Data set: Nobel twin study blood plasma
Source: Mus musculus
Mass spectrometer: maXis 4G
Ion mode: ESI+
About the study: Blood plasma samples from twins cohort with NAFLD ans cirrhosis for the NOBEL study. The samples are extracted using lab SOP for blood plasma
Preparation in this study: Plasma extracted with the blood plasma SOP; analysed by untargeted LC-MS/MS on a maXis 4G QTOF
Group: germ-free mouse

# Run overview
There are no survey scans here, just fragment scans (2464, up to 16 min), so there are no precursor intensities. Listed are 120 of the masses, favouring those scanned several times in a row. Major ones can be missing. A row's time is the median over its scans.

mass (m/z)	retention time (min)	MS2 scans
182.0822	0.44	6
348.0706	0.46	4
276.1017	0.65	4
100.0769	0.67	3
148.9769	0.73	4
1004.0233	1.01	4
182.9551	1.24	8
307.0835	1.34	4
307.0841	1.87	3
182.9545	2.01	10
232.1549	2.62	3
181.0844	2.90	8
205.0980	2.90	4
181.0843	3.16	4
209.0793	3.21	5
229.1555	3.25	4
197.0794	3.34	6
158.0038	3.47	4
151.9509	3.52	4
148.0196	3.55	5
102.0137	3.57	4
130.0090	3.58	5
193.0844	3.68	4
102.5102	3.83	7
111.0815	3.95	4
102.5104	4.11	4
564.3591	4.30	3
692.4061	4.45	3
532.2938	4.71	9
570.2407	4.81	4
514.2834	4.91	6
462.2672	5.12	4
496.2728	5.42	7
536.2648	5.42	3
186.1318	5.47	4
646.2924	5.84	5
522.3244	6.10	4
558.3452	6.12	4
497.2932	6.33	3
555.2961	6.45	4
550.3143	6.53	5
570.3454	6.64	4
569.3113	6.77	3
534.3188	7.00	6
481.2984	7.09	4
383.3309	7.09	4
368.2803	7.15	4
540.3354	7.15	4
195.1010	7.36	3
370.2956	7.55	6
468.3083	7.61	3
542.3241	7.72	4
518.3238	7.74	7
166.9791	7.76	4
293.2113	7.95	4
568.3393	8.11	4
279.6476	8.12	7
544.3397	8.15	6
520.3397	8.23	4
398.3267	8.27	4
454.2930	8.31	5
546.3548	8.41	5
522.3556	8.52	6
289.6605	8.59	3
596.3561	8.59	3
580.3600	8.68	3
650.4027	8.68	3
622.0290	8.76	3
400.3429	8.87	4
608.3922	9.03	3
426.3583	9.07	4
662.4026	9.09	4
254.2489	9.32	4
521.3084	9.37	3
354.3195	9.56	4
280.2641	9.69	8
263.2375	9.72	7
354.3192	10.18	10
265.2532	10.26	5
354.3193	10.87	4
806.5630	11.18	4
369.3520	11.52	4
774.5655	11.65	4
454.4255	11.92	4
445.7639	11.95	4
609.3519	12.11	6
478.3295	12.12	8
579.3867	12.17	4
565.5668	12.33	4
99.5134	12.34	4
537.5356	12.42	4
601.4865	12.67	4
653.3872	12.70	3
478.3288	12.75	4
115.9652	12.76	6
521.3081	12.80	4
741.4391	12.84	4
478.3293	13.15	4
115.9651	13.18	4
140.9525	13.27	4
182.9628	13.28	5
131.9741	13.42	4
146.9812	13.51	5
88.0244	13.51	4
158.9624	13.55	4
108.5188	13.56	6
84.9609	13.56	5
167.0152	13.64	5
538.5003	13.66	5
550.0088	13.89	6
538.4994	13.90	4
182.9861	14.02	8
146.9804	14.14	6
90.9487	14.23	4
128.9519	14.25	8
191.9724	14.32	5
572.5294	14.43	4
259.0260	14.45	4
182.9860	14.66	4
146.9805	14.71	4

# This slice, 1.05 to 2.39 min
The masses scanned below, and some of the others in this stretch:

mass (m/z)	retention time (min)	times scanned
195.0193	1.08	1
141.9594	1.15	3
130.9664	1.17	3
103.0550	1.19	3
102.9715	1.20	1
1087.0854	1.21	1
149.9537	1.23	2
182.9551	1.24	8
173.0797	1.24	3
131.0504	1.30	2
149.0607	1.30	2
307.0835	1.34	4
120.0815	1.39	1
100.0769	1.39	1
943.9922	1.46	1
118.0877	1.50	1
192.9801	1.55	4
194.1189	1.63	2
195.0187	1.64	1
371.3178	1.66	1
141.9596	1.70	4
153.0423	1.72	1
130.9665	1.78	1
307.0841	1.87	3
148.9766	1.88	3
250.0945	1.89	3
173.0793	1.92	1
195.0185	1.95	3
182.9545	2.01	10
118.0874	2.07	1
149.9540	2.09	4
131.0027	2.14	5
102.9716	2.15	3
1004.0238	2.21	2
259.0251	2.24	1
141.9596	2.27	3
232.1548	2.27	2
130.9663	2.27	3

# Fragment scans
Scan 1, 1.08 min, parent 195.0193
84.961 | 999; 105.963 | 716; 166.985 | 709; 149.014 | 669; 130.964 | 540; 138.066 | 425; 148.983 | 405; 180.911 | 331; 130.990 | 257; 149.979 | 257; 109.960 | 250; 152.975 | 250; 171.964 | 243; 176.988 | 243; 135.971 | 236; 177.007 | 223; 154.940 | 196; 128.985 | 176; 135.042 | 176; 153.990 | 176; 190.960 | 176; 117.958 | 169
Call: Reads as inorganic or metal-containing ion. Confidence 0.65.

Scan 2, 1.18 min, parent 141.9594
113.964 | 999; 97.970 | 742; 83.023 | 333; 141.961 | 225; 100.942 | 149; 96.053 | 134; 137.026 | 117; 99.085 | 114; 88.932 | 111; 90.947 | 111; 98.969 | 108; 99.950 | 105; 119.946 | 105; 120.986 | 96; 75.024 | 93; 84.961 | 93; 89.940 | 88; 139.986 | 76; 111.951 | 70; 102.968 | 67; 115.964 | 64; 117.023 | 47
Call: Reads as inorganic or metal-containing ion. Confidence 0.65.

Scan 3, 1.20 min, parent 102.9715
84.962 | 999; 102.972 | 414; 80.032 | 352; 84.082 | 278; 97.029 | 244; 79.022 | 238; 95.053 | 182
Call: Neutral losses: H2O to 84.962.

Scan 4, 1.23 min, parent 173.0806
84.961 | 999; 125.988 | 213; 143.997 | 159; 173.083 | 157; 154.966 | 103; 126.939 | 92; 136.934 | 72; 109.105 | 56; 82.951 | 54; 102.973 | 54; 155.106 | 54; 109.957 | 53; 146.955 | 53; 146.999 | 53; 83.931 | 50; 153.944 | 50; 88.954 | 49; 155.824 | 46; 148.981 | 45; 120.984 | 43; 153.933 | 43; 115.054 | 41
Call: Ion formula probably C8H13O4+. May be an in-source fragment. Some main peaks are unassigned, so the spectrum may be mixed.

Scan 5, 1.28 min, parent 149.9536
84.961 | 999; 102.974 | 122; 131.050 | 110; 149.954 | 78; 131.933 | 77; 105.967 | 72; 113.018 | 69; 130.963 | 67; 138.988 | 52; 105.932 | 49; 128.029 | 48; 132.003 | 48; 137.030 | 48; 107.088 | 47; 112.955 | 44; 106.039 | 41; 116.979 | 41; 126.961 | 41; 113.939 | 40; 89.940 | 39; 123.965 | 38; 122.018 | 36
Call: Reads as inorganic or metal-containing ion. Confidence 0.80.

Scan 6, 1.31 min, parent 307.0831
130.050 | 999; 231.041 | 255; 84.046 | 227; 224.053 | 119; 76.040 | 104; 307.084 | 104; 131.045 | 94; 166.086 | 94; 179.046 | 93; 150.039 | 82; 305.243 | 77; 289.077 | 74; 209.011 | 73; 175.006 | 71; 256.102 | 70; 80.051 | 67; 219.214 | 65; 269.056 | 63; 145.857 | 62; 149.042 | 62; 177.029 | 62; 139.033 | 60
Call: Not annotated.

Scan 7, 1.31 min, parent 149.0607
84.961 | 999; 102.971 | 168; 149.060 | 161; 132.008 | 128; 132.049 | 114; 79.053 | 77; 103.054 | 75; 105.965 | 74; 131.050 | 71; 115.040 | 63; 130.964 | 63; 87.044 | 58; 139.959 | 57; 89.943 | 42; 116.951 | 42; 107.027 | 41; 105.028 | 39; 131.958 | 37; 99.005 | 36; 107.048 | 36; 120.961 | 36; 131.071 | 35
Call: Ion formula probably C9H9O2+. A better scan would help confirm this. Some main peaks are unassigned, so the spectrum may be mixed.

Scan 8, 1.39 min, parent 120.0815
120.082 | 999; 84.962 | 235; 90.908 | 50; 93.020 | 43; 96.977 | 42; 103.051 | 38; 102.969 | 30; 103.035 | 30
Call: Composition C8H10N+; not identified further. A better scan would help confirm this.

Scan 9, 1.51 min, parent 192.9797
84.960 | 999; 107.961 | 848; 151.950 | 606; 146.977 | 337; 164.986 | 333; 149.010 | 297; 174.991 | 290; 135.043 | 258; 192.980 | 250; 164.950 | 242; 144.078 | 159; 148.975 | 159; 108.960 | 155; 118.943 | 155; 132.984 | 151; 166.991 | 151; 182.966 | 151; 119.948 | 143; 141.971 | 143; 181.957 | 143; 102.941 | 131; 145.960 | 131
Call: Reads as inorganic or metal-containing ion. Confidence 0.65.

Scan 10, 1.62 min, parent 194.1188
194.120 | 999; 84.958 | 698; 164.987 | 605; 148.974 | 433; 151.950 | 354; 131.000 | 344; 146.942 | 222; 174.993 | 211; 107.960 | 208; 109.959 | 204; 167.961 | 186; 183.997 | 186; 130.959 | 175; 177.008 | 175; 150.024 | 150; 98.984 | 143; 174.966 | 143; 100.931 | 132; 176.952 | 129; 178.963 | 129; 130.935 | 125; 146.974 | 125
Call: Ion formula probably C11H16NO2+. A better scan would help confirm this. Some main peaks are unassigned, so the spectrum may be mixed.

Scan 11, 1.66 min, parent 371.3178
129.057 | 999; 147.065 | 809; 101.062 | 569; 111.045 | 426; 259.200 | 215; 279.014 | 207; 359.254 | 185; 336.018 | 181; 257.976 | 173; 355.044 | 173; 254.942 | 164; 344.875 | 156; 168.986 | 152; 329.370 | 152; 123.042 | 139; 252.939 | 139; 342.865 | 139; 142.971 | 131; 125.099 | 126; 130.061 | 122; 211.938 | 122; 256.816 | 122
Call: Ion formula probably C22H43O4+. A better scan would help confirm this. Some main peaks are unassigned, so the spectrum may be mixed.

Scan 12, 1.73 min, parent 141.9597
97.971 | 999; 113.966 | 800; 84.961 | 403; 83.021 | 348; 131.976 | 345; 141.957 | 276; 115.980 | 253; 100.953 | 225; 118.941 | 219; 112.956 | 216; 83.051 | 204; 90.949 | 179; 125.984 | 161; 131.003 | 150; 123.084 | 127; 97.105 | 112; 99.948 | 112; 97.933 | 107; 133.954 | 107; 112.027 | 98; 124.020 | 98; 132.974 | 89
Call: Reads as inorganic or metal-containing ion. Confidence 0.65.

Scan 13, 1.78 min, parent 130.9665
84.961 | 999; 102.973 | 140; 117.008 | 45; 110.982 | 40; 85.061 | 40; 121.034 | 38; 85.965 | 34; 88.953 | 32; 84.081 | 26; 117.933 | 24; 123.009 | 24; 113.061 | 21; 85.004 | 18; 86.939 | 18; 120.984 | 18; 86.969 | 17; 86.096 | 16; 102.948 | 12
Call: Neutral losses: CO to 102.973, CH2O2 to 84.961.

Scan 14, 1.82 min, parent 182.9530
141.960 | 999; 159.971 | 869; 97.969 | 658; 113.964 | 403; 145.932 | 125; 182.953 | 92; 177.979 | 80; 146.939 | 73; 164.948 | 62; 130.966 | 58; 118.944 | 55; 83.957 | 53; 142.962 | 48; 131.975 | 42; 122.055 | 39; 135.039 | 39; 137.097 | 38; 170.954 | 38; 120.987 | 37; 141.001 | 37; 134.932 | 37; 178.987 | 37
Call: Reads as inorganic or metal-containing ion. Confidence 0.80.

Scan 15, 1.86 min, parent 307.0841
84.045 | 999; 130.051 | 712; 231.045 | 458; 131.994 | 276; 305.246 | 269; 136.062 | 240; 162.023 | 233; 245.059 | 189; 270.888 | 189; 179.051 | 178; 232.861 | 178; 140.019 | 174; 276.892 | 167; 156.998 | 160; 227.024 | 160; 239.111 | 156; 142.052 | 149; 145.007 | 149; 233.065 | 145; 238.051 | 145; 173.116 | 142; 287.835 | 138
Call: Unassigned.

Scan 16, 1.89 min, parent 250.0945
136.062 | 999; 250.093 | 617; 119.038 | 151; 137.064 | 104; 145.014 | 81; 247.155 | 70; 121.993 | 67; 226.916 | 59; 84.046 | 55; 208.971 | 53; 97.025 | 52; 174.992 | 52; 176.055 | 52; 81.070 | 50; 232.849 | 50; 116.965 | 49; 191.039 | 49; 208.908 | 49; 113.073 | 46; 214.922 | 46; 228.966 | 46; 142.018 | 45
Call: Not annotated.

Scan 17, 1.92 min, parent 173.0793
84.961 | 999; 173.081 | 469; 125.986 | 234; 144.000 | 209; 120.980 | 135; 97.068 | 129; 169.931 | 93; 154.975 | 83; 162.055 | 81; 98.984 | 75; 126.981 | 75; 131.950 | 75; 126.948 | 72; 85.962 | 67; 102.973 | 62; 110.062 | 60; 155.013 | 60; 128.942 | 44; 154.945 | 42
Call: Reads as inorganic or metal-containing ion. Confidence 0.80.

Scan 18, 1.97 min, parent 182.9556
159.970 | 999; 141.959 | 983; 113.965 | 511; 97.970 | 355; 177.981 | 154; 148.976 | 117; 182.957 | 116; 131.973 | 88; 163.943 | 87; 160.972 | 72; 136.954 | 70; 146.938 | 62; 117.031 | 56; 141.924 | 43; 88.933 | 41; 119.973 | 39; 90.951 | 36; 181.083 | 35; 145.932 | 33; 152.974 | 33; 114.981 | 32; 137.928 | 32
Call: Reads as inorganic or metal-containing ion. Confidence 0.80.

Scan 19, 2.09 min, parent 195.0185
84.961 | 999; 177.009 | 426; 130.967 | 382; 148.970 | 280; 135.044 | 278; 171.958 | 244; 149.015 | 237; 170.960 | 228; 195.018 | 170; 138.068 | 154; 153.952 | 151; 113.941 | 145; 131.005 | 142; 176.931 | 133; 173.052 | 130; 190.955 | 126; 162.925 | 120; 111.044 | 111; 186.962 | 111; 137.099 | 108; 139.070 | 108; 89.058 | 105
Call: Reads as inorganic or metal-containing ion. Confidence 0.65.

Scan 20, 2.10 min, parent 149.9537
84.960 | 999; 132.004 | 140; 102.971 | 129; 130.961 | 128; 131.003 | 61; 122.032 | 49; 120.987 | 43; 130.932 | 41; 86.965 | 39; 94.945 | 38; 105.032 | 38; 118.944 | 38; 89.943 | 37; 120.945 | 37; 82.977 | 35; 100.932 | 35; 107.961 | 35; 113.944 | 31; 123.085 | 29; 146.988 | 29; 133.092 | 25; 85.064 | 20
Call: Reads as inorganic or metal-containing ion. Confidence 0.80.

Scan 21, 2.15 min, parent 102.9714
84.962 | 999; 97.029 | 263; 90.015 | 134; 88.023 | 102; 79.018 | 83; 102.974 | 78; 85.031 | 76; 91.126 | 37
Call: Neutral losses: H2O to 84.962.

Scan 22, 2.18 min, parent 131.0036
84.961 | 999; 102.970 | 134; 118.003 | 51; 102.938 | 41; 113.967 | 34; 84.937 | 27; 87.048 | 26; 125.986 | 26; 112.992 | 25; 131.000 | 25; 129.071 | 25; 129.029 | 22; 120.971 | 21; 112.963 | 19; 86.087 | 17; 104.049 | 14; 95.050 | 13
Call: Reads as inorganic or metal-containing ion. Confidence 0.80.

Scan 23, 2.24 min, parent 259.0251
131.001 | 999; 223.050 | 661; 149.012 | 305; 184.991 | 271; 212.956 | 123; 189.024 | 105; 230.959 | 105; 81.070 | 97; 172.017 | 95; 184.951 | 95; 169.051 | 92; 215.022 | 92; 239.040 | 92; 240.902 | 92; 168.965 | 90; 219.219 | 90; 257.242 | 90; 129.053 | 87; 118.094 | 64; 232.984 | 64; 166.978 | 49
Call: Neutral losses: HCl to 223.050.

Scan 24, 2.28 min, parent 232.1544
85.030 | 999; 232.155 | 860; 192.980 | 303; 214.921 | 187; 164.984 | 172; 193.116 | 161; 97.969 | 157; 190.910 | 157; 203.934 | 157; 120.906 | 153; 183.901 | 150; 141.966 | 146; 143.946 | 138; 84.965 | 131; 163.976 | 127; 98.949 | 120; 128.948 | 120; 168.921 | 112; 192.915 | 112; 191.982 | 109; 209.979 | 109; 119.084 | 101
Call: Ion formula probably C11H22NO4+. Some main peaks are unassigned, so the spectrum may be mixed.

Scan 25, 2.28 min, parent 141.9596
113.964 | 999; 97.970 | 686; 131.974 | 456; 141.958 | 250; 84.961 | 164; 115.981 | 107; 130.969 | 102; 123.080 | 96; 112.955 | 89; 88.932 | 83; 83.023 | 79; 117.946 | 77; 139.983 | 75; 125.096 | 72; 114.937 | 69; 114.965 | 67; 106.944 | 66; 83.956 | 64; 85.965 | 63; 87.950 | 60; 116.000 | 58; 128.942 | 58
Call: Reads as inorganic or metal-containing ion. Confidence 0.80.

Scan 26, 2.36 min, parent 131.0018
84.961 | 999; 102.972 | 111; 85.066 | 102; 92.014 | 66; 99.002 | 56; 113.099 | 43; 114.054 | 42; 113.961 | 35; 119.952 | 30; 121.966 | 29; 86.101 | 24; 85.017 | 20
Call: Reads as inorganic or metal-containing ion. Confidence 0.80.

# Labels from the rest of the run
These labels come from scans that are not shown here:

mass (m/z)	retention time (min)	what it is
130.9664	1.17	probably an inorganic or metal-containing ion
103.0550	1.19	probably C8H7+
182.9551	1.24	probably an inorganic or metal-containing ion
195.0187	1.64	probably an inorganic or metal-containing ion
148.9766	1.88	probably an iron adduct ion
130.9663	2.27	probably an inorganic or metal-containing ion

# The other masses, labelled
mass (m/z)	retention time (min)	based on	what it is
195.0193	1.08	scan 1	probably an inorganic or metal-containing ion
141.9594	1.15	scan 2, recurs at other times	probably an inorganic or metal-containing ion (perhaps background, or a peak's tail)
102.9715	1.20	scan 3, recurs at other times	unlabelled (perhaps background, or a peak's tail)
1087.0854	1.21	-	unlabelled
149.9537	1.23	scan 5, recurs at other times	probably an inorganic or metal-containing ion (perhaps background, or a peak's tail)
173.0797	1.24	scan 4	tentatively C8H13O4+ (the spectrum may be mixed)
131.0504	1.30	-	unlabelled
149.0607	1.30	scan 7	tentatively C9H9O2+ (the spectrum may be mixed)
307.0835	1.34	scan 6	unlabelled
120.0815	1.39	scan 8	probably C8H10N+
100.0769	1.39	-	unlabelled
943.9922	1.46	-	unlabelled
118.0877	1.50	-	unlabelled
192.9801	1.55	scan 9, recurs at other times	probably an inorganic or metal-containing ion (perhaps background, or a peak's tail)
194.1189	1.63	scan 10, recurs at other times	tentatively C11H16NO2+ (the spectrum may be mixed) (perhaps background, or a peak's tail)
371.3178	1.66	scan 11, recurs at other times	tentatively C22H43O4+ (the spectrum may be mixed) (perhaps background, or a peak's tail)
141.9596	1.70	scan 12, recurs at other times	probably an inorganic or metal-containing ion (perhaps background, or a peak's tail)
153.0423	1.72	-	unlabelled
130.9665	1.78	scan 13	unlabelled
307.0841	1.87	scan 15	unlabelled
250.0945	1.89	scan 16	unlabelled
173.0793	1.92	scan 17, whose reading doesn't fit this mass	unlabelled
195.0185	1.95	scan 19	probably an inorganic or metal-containing ion
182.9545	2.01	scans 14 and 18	probably an inorganic or metal-containing ion
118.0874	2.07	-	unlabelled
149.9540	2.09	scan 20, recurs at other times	probably an inorganic or metal-containing ion (perhaps background, or a peak's tail)
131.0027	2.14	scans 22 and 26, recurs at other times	probably an inorganic or metal-containing ion (perhaps background, or a peak's tail)
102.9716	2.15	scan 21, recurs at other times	unlabelled (perhaps background, or a peak's tail)
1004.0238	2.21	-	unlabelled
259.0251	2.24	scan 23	unlabelled
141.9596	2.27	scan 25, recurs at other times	probably an inorganic or metal-containing ion (perhaps background, or a peak's tail)
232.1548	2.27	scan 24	tentatively C11H22NO4+ (the spectrum may be mixed)